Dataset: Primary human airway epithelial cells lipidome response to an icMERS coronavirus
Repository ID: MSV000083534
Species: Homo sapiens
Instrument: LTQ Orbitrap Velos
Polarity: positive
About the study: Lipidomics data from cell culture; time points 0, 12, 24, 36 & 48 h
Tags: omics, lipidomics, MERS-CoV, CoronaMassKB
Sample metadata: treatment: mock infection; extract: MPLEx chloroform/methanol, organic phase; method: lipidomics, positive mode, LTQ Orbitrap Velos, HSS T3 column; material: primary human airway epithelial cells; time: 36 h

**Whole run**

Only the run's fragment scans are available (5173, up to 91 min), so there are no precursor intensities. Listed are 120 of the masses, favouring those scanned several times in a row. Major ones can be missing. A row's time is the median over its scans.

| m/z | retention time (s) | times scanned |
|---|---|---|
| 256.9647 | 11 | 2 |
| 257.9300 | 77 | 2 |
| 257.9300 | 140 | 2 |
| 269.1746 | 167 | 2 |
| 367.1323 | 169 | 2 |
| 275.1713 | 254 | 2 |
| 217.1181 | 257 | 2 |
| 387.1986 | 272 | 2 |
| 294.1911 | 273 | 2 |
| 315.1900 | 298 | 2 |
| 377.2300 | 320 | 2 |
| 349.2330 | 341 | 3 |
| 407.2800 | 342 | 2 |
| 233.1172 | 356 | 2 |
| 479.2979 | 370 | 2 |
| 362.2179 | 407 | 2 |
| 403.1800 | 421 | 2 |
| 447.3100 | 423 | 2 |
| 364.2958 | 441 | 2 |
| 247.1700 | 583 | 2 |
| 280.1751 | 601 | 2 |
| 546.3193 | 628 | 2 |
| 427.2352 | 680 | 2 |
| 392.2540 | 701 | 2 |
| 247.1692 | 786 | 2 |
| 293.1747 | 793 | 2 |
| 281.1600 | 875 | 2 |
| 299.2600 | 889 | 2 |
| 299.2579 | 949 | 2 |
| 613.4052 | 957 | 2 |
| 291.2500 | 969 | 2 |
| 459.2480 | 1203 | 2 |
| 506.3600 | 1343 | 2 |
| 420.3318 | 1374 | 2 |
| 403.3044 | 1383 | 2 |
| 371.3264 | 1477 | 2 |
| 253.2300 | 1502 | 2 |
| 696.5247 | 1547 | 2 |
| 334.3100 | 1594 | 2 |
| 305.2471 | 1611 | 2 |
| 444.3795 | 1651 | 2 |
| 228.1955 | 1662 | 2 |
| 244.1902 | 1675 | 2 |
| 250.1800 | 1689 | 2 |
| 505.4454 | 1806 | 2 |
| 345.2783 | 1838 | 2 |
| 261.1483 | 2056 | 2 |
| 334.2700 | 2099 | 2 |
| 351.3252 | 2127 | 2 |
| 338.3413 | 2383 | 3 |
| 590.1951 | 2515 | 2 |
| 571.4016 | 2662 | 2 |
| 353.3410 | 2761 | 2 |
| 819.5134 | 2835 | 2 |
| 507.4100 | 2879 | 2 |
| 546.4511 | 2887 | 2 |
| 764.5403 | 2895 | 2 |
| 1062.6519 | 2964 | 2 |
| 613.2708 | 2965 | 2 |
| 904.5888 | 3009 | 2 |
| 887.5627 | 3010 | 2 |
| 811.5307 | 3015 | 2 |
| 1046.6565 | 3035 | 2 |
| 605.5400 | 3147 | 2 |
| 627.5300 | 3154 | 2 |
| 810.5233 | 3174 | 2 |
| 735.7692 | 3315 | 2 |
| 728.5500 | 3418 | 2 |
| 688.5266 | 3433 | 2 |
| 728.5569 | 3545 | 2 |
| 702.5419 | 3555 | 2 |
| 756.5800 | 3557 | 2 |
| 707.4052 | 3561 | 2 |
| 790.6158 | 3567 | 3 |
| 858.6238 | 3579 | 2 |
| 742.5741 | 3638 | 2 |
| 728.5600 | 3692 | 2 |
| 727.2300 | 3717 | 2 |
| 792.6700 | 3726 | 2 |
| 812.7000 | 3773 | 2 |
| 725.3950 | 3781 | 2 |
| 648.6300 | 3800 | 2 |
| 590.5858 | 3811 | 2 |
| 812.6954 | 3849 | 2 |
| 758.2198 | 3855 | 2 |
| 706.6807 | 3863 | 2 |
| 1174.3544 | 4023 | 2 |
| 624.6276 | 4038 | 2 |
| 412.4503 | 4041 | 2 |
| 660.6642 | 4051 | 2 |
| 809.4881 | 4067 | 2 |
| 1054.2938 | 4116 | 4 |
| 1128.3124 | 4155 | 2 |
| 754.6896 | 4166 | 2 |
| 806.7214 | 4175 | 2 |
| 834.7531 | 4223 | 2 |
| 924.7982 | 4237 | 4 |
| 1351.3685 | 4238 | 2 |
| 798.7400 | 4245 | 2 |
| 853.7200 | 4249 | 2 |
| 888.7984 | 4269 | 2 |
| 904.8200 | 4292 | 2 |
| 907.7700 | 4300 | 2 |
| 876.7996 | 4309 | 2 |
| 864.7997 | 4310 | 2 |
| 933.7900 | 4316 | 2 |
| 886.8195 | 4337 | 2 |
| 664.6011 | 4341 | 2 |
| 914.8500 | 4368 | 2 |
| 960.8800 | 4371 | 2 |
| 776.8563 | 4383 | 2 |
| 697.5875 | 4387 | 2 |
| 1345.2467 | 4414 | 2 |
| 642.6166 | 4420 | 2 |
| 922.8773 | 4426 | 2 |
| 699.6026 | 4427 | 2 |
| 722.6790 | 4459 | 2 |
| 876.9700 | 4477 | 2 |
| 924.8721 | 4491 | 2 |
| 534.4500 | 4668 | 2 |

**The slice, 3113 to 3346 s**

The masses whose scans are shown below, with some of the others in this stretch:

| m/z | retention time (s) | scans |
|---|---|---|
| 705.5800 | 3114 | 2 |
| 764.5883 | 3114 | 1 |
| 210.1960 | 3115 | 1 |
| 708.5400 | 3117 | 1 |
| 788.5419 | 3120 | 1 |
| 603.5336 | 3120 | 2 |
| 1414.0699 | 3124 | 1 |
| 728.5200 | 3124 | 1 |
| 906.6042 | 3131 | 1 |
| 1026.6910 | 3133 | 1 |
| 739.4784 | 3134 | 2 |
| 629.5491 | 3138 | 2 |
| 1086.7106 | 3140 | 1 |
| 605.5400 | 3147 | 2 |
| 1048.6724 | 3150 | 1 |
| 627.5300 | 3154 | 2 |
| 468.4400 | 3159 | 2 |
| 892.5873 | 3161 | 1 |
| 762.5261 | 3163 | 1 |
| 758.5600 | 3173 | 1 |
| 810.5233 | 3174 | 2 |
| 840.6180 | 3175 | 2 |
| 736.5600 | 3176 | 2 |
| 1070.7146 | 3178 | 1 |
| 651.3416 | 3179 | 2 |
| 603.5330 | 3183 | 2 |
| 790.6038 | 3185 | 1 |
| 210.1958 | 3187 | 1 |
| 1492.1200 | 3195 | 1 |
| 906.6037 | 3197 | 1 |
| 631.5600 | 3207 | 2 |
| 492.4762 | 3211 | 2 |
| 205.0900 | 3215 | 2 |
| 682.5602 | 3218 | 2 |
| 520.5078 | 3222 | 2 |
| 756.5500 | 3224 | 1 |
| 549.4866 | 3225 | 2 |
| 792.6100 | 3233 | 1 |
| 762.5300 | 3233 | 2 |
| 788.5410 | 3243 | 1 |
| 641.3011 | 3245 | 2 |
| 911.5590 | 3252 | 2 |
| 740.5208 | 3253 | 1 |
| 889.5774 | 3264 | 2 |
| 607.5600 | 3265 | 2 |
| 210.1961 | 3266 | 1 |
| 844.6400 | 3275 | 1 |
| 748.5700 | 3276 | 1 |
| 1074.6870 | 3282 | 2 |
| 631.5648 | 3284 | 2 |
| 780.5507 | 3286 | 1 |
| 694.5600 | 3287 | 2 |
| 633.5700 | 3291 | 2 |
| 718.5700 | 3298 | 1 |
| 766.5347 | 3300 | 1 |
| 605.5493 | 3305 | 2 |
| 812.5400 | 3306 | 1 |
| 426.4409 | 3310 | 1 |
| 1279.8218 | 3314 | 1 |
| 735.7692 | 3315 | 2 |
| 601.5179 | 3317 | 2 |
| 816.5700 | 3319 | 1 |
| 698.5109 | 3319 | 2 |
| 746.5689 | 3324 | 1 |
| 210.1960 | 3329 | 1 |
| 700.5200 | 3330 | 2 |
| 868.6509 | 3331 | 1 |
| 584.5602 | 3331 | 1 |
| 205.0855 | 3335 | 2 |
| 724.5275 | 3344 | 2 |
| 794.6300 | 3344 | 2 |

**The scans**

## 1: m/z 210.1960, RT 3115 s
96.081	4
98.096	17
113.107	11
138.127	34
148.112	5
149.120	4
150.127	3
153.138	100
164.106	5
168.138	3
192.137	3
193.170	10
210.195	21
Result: Likely formula C12H23N3 ([M+H]+, ion C12H24N3+).
Assigned peaks:
- m/z 98.096 C6H12N+
- m/z 113.107 C6H13N2+
- m/z 138.127 C9H16N+
- m/z 153.138 C9H17N2+
- m/z 193.170 C12H21N2+
- m/z 210.195 C12H24N3+ (precursor)

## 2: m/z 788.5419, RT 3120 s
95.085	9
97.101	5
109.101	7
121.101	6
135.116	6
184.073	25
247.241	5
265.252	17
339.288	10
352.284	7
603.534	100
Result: phosphatidylserine; PS 36:2; C42H78NO10P; [M+H]+.
Assigned peaks:
- m/z 95.085 C7H11+
- m/z 97.101 C7H13+
- m/z 109.101 C8H13+
- m/z 121.101 C9H13+
- m/z 135.116 C10H15+
- m/z 247.241 C18H31+
- m/z 265.252 C18H33O+
- m/z 339.288 C21H39O3+
- m/z 352.284 C21H38NO3+
- m/z 603.534 C39H71O4+

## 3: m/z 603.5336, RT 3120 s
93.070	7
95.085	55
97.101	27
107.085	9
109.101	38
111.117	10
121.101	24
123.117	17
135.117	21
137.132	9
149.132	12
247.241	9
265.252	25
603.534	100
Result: Composition C39H71O4+; not identified further. Likely class: Glycerolipids.
Assigned peaks:
- m/z 93.070 C7H9+
- m/z 95.085 C7H11+
- m/z 97.101 C7H13+
- m/z 107.085 C8H11+
- m/z 109.101 C8H13+
- m/z 111.117 C8H15+
- m/z 121.101 C9H13+
- m/z 123.117 C9H15+
- m/z 135.117 C10H15+
- m/z 137.132 C10H17+
- m/z 149.132 C11H17+
- m/z 247.241 C18H31+
- m/z 265.252 C18H33O+
- m/z 603.534 C39H71O4+ (precursor)

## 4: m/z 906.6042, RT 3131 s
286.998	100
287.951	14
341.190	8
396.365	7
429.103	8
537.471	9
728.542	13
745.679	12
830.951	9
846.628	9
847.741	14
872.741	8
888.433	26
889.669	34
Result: Best ion formula, uncertain: C47H89NO13P+.

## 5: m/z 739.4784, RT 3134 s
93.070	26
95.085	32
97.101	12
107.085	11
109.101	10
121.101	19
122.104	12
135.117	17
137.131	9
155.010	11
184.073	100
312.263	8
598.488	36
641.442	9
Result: By mass alone: 137.131 C10H17+, 135.117 C10H15+, 121.101 C9H13+, 109.101 C8H13+, 107.085 C8H11+, 97.101 C7H13+, 95.085 C7H11+, 93.070 C7H9+.

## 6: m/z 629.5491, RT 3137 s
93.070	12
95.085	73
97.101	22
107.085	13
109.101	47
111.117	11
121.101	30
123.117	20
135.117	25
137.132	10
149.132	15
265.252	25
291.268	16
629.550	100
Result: Best ion formula, uncertain: C41H73O4+.
Assigned peaks:
- m/z 93.070 C7H9+
- m/z 95.085 C7H11+
- m/z 97.101 C7H13+
- m/z 107.085 C8H11+
- m/z 109.101 C8H13+
- m/z 111.117 C8H15+
- m/z 121.101 C9H13+
- m/z 123.117 C9H15+
- m/z 135.117 C10H15+
- m/z 137.132 C10H17+
- m/z 149.132 C11H17+
- m/z 265.252 C18H33O+
- m/z 291.268 C20H35O+
- m/z 629.550 C41H73O4+ (precursor)

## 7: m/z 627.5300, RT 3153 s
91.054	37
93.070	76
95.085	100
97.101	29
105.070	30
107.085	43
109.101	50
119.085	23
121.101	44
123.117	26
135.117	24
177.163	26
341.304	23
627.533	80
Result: Likely formula C41H72O5 ([M+H-H2O]+, ion C41H71O4+). Likely class: Glycerolipids.
Assigned peaks:
- m/z 91.054 C7H7+
- m/z 93.070 C7H9+
- m/z 95.085 C7H11+
- m/z 97.101 C7H13+
- m/z 105.070 C8H9+
- m/z 107.085 C8H11+
- m/z 109.101 C8H13+
- m/z 119.085 C9H11+
- m/z 121.101 C9H13+
- m/z 123.117 C9H15+
- m/z 135.117 C10H15+
- m/z 177.163 C13H21+
- m/z 341.304 C21H41O3+
- m/z 627.533 C41H71O4+ (precursor)

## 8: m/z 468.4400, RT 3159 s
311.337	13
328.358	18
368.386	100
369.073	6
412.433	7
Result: Tentatively CCCCCCCCCCCCCCCCCC(=O)OCCN1C(C)(C)CC(O)CC1(C)C or a related isomer (C29H57NO3, [M+H]+). This scan alone may not settle the call.
Assigned peaks:
- m/z 328.358 C21H46NO+
- m/z 368.386 C24H50NO+

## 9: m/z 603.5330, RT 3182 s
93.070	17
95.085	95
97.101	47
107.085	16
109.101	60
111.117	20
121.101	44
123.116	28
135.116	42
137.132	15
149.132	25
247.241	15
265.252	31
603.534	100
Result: Likely formula C39H72O5 ([M+H-H2O]+, ion C39H71O4+). Likely class: Glycerolipids.
Assigned peaks:
- m/z 93.070 C7H9+
- m/z 95.085 C7H11+
- m/z 97.101 C7H13+
- m/z 107.085 C8H11+
- m/z 109.101 C8H13+
- m/z 111.117 C8H15+
- m/z 121.101 C9H13+
- m/z 123.116 C9H15+
- m/z 135.116 C10H15+
- m/z 137.132 C10H17+
- m/z 149.132 C11H17+
- m/z 247.241 C18H31+
- m/z 265.252 C18H33O+
- m/z 603.534 C39H71O4+ (precursor)

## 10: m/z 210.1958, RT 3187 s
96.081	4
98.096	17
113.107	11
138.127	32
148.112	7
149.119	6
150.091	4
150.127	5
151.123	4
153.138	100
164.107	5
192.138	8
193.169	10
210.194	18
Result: Likely formula C12H23N3 ([M+H]+, ion C12H24N3+).
Assigned peaks:
- m/z 98.096 C6H12N+
- m/z 113.107 C6H13N2+
- m/z 138.127 C9H16N+
- m/z 150.127 C10H16N+
- m/z 153.138 C9H17N2+
- m/z 193.169 C12H21N2+
- m/z 210.194 C12H24N3+ (precursor)

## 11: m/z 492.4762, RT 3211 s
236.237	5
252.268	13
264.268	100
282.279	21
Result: Lipid: Cer 18:1;O2/14:0 (C32H63NO3, [M+H-H2O]+).
Assigned peaks:
- m/z 236.237 C16H30N+
- m/z 252.268 C17H34N+
- m/z 264.268 C18H34N+
- m/z 282.279 C18H36NO+

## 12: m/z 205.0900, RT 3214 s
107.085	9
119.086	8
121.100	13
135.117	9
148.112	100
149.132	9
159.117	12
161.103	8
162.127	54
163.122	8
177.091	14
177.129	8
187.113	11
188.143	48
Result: By mass alone: 159.117 C12H15+.

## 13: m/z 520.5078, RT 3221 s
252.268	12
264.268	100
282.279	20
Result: ceramide; Cer 18:1;O2/16:0; C34H67NO3; [M+H-H2O]+. Double-bond positions are not determined.
Assigned peaks:
- m/z 252.268 C17H34N+
- m/z 264.268 C18H34N+
- m/z 282.279 C18H36NO+

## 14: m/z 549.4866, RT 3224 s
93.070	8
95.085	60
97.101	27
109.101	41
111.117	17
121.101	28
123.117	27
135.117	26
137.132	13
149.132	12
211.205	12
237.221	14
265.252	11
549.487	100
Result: Likely formula C35H66O5 ([M+H-H2O]+, ion C35H65O4+). Likely class: Glycerolipids.
Assigned peaks:
- m/z 93.070 C7H9+
- m/z 95.085 C7H11+
- m/z 97.101 C7H13+
- m/z 109.101 C8H13+
- m/z 111.117 C8H15+
- m/z 121.101 C9H13+
- m/z 123.117 C9H15+
- m/z 135.117 C10H15+
- m/z 137.132 C10H17+
- m/z 149.132 C11H17+
- m/z 211.205 C14H27O+
- m/z 237.221 C16H29O+
- m/z 265.252 C18H33O+
- m/z 549.487 C35H65O4+ (precursor)

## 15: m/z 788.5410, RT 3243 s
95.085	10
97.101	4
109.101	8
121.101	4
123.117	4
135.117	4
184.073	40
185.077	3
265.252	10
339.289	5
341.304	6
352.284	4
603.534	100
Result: phosphatidylserine; PS 36:2; C42H78NO10P; [M+H]+.
Assigned peaks:
- m/z 95.085 C7H11+
- m/z 97.101 C7H13+
- m/z 109.101 C8H13+
- m/z 265.252 C18H33O+
- m/z 339.289 C21H39O3+
- m/z 341.304 C21H41O3+
- m/z 603.534 C39H71O4+

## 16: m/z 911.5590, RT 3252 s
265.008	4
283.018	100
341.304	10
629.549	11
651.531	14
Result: Lipid PI 38:3 (C47H85O13P, [M+Na]+); chains and positions are not fixed.
Assigned peaks:
- m/z 283.018 C6H13NaO9P+
- m/z 341.304 C21H41O3+

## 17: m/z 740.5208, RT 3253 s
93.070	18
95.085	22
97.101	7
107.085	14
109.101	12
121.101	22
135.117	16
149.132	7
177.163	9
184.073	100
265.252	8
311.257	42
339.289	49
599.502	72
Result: Composition C41H75NO8P+; not identified further. Likely class: Glycerophospholipids.
Assigned peaks:
- m/z 93.070 C7H9+
- m/z 95.085 C7H11+
- m/z 97.101 C7H13+
- m/z 107.085 C8H11+
- m/z 109.101 C8H13+
- m/z 121.101 C9H13+
- m/z 135.117 C10H15+
- m/z 149.132 C11H17+
- m/z 177.163 C13H21+
- m/z 184.073 C5H15NO4P+
- m/z 265.252 C18H33O+
- m/z 311.257 C19H35O3+
- m/z 339.289 C21H39O3+
- m/z 599.502 C39H67O4+

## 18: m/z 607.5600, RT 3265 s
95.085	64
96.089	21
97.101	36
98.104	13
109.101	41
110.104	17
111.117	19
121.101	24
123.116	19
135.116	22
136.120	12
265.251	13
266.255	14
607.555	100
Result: By mass alone: 135.116 C10H15+, 123.116 C9H15+, 121.101 C9H13+, 111.117 C8H15+, 109.101 C8H13+, 97.101 C7H13+, 95.085 C7H11+.

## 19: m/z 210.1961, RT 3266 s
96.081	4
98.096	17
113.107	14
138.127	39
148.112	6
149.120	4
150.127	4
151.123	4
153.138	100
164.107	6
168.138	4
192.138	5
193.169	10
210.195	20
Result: Likely formula C12H23N3 ([M+H]+, ion C12H24N3+).
Assigned peaks:
- m/z 98.096 C6H12N+
- m/z 113.107 C6H13N2+
- m/z 138.127 C9H16N+
- m/z 151.123 C9H15N2+
- m/z 153.138 C9H17N2+
- m/z 193.169 C12H21N2+
- m/z 210.195 C12H24N3+ (precursor)

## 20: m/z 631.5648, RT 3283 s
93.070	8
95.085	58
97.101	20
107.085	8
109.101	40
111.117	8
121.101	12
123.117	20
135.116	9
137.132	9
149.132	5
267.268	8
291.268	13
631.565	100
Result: Best ion formula, uncertain: C41H75O4+.
Assigned peaks:
- m/z 93.070 C7H9+
- m/z 95.085 C7H11+
- m/z 97.101 C7H13+
- m/z 107.085 C8H11+
- m/z 109.101 C8H13+
- m/z 111.117 C8H15+
- m/z 121.101 C9H13+
- m/z 123.117 C9H15+
- m/z 135.116 C10H15+
- m/z 137.132 C10H17+
- m/z 149.132 C11H17+
- m/z 267.268 C18H35O+
- m/z 291.268 C20H35O+
- m/z 631.565 C41H75O4+ (precursor)

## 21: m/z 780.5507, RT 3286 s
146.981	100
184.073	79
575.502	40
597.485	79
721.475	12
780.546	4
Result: Likely formula C42H80NO8P ([M+Na]+, ion C42H80NNaO8P+). Likely class: Glycerophospholipids.
Assigned peaks:
- m/z 146.981 C2H5NaO4P+
- m/z 721.475 C39H71NaO8P+
- m/z 780.546 C42H80NNaO8P+ (precursor)

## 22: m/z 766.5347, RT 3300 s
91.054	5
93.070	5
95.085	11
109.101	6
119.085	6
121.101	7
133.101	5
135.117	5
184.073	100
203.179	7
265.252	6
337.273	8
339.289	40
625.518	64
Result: Composition C43H77NO8P+; not identified further. Likely class: Glycerophospholipids.
Assigned peaks:
- m/z 91.054 C7H7+
- m/z 93.070 C7H9+
- m/z 95.085 C7H11+
- m/z 109.101 C8H13+
- m/z 119.085 C9H11+
- m/z 121.101 C9H13+
- m/z 133.101 C10H13+
- m/z 135.117 C10H15+
- m/z 184.073 C5H15NO4P+
- m/z 203.179 C15H23+
- m/z 265.252 C18H33O+
- m/z 337.273 C21H37O3+
- m/z 339.289 C21H39O3+
- m/z 625.518 C41H69O4+

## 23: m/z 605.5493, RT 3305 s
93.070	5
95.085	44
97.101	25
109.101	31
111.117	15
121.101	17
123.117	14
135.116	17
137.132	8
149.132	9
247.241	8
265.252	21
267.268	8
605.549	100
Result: Likely formula C39H74O5 ([M+H-H2O]+, ion C39H73O4+). Likely class: Glycerolipids.
Assigned peaks:
- m/z 93.070 C7H9+
- m/z 95.085 C7H11+
- m/z 97.101 C7H13+
- m/z 109.101 C8H13+
- m/z 111.117 C8H15+
- m/z 121.101 C9H13+
- m/z 123.117 C9H15+
- m/z 135.116 C10H15+
- m/z 137.132 C10H17+
- m/z 149.132 C11H17+
- m/z 247.241 C18H31+
- m/z 265.252 C18H33O+
- m/z 267.268 C18H35O+
- m/z 605.549 C39H73O4+ (precursor)

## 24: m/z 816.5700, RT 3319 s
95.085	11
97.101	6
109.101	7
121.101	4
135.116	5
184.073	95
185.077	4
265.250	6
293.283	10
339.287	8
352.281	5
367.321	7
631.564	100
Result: phosphatidylserine; PS 38:2; C44H82NO10P; [M+H]+.
Assigned peaks:
- m/z 95.085 C7H11+
- m/z 97.101 C7H13+
- m/z 109.101 C8H13+
- m/z 121.101 C9H13+
- m/z 135.116 C10H15+
- m/z 293.283 C20H37O+
- m/z 339.287 C21H39O3+
- m/z 367.321 C23H43O3+
- m/z 631.564 C41H75O4+

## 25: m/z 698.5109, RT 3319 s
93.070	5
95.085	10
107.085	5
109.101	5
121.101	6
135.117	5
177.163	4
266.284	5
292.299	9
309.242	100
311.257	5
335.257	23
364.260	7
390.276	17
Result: Composition C39H73NO7P+; not identified further.
Assigned peaks:
- m/z 93.070 C7H9+
- m/z 95.085 C7H11+
- m/z 107.085 C8H11+
- m/z 109.101 C8H13+
- m/z 121.101 C9H13+
- m/z 135.117 C10H15+
- m/z 177.163 C13H21+
- m/z 266.284 C18H36N+
- m/z 292.299 C20H38N+
- m/z 309.242 C19H33O3+
- m/z 311.257 C19H35O3+
- m/z 335.257 C21H35O3+
- m/z 364.260 C18H39NO4P+
- m/z 390.276 C20H41NO4P+

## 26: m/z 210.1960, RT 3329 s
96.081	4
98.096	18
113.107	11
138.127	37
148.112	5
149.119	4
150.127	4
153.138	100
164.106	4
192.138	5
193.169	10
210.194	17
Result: Likely formula C12H23N3 ([M+H]+, ion C12H24N3+).
Assigned peaks:
- m/z 98.096 C6H12N+
- m/z 113.107 C6H13N2+
- m/z 138.127 C9H16N+
- m/z 153.138 C9H17N2+
- m/z 193.169 C12H21N2+
- m/z 210.194 C12H24N3+ (precursor)

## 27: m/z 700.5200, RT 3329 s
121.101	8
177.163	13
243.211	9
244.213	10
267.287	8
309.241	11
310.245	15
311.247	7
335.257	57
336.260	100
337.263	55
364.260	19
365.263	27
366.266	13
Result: By mass alone: 121.101 C9H13+.

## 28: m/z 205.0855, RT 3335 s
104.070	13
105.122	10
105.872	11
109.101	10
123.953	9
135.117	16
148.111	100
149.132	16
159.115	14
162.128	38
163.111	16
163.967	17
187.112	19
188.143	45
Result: By mass alone: 109.101 C8H13+.

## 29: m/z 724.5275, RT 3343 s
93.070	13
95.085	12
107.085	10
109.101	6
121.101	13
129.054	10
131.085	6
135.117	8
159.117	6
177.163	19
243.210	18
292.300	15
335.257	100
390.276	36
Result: Composition C41H75NO7P+; not identified further.
Assigned peaks:
- m/z 93.070 C7H9+
- m/z 95.085 C7H11+
- m/z 107.085 C8H11+
- m/z 109.101 C8H13+
- m/z 121.101 C9H13+
- m/z 129.054 C6H9O3+
- m/z 131.085 C10H11+
- m/z 135.117 C10H15+
- m/z 159.117 C12H15+
- m/z 177.163 C13H21+
- m/z 243.210 C18H27+
- m/z 292.300 C20H38N+
- m/z 335.257 C21H35O3+
- m/z 390.276 C20H41NO4P+

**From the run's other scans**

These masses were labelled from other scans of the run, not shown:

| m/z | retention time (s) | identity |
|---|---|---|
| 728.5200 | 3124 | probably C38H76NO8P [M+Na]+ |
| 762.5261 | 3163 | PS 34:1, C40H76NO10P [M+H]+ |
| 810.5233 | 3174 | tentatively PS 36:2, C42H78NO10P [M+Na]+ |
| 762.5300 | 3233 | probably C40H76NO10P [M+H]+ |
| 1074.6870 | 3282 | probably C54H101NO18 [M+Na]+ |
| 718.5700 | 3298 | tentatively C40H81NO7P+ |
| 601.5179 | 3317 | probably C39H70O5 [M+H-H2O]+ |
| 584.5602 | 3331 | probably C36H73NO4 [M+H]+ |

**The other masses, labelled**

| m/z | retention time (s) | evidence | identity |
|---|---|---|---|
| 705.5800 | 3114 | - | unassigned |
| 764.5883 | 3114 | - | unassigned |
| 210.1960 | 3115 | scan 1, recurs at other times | probably C12H23N3 [M+H]+ (perhaps background, or a peak's tail) |
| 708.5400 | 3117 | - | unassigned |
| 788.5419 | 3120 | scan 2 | PS 36:2, C42H78NO10P [M+H]+ |
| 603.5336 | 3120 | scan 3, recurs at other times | C39H71O4+ (perhaps background, or a peak's tail) |
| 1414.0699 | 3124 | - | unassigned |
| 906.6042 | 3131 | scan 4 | tentatively C47H89NO13P+ |
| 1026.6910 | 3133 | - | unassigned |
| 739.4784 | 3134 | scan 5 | unassigned |
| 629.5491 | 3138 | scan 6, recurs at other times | tentatively C41H73O4+ (perhaps background, or a peak's tail) |
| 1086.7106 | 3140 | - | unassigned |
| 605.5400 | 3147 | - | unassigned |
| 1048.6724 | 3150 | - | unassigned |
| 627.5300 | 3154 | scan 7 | probably C41H72O5 [M+H-H2O]+ |
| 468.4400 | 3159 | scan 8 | tentatively CCCCCCCCCCCCCCCCCC(=O)OCCN1C(C)(C)CC(O)CC1(C)C or an isomer, C29H57NO3 [M+H]+, usually a lab contaminant |
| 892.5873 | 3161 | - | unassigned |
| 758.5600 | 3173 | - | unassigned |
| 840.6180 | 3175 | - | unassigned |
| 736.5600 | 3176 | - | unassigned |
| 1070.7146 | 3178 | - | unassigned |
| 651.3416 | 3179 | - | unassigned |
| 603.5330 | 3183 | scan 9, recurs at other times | probably C39H72O5 [M+H-H2O]+ (perhaps background, or a peak's tail) |
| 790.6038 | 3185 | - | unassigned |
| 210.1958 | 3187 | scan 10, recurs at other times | probably C12H23N3 [M+H]+ (perhaps background, or a peak's tail) |
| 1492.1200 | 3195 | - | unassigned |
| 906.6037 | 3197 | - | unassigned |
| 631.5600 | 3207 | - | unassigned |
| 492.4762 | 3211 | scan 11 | Cer 18:1;O2/14:0, C32H63NO3 [M+H-H2O]+ |
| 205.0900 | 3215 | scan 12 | unassigned |
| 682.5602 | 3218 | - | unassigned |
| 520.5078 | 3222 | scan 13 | Cer 18:1;O2/16:0, C34H67NO3 [M+H-H2O]+ |
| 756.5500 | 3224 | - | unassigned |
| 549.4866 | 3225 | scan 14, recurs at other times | probably C35H66O5 [M+H-H2O]+ (perhaps background, or a peak's tail) |
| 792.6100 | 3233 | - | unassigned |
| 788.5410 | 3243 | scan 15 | PS 36:2, C42H78NO10P [M+H]+ |
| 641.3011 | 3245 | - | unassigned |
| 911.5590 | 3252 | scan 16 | PI 38:3, C47H85O13P [M+Na]+ |
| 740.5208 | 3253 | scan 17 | C41H75NO8P+ |
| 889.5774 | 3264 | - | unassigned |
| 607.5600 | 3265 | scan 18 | unassigned |
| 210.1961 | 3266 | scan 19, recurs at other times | probably C12H23N3 [M+H]+ (perhaps background, or a peak's tail) |
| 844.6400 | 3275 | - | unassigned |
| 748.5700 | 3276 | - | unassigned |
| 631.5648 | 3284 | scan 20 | tentatively C41H75O4+ |
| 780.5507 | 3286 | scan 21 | probably C42H80NO8P [M+Na]+ |
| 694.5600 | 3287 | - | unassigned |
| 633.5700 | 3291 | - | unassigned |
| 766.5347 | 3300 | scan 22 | C43H77NO8P+ |
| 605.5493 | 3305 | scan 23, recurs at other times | probably C39H74O5 [M+H-H2O]+ (perhaps background, or a peak's tail) |
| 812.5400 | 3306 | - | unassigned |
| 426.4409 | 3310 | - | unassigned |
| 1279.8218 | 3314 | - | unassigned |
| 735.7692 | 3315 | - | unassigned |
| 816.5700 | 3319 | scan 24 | PS 38:2, C44H82NO10P [M+H]+ |
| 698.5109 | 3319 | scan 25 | C39H73NO7P+ |
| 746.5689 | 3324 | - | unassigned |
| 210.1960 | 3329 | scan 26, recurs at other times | probably C12H23N3 [M+H]+ (perhaps background, or a peak's tail) |
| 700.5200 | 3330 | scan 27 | unassigned |
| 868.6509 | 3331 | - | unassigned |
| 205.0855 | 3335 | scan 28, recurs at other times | unassigned (perhaps background, or a peak's tail) |
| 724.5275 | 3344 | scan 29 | C41H75NO7P+ |
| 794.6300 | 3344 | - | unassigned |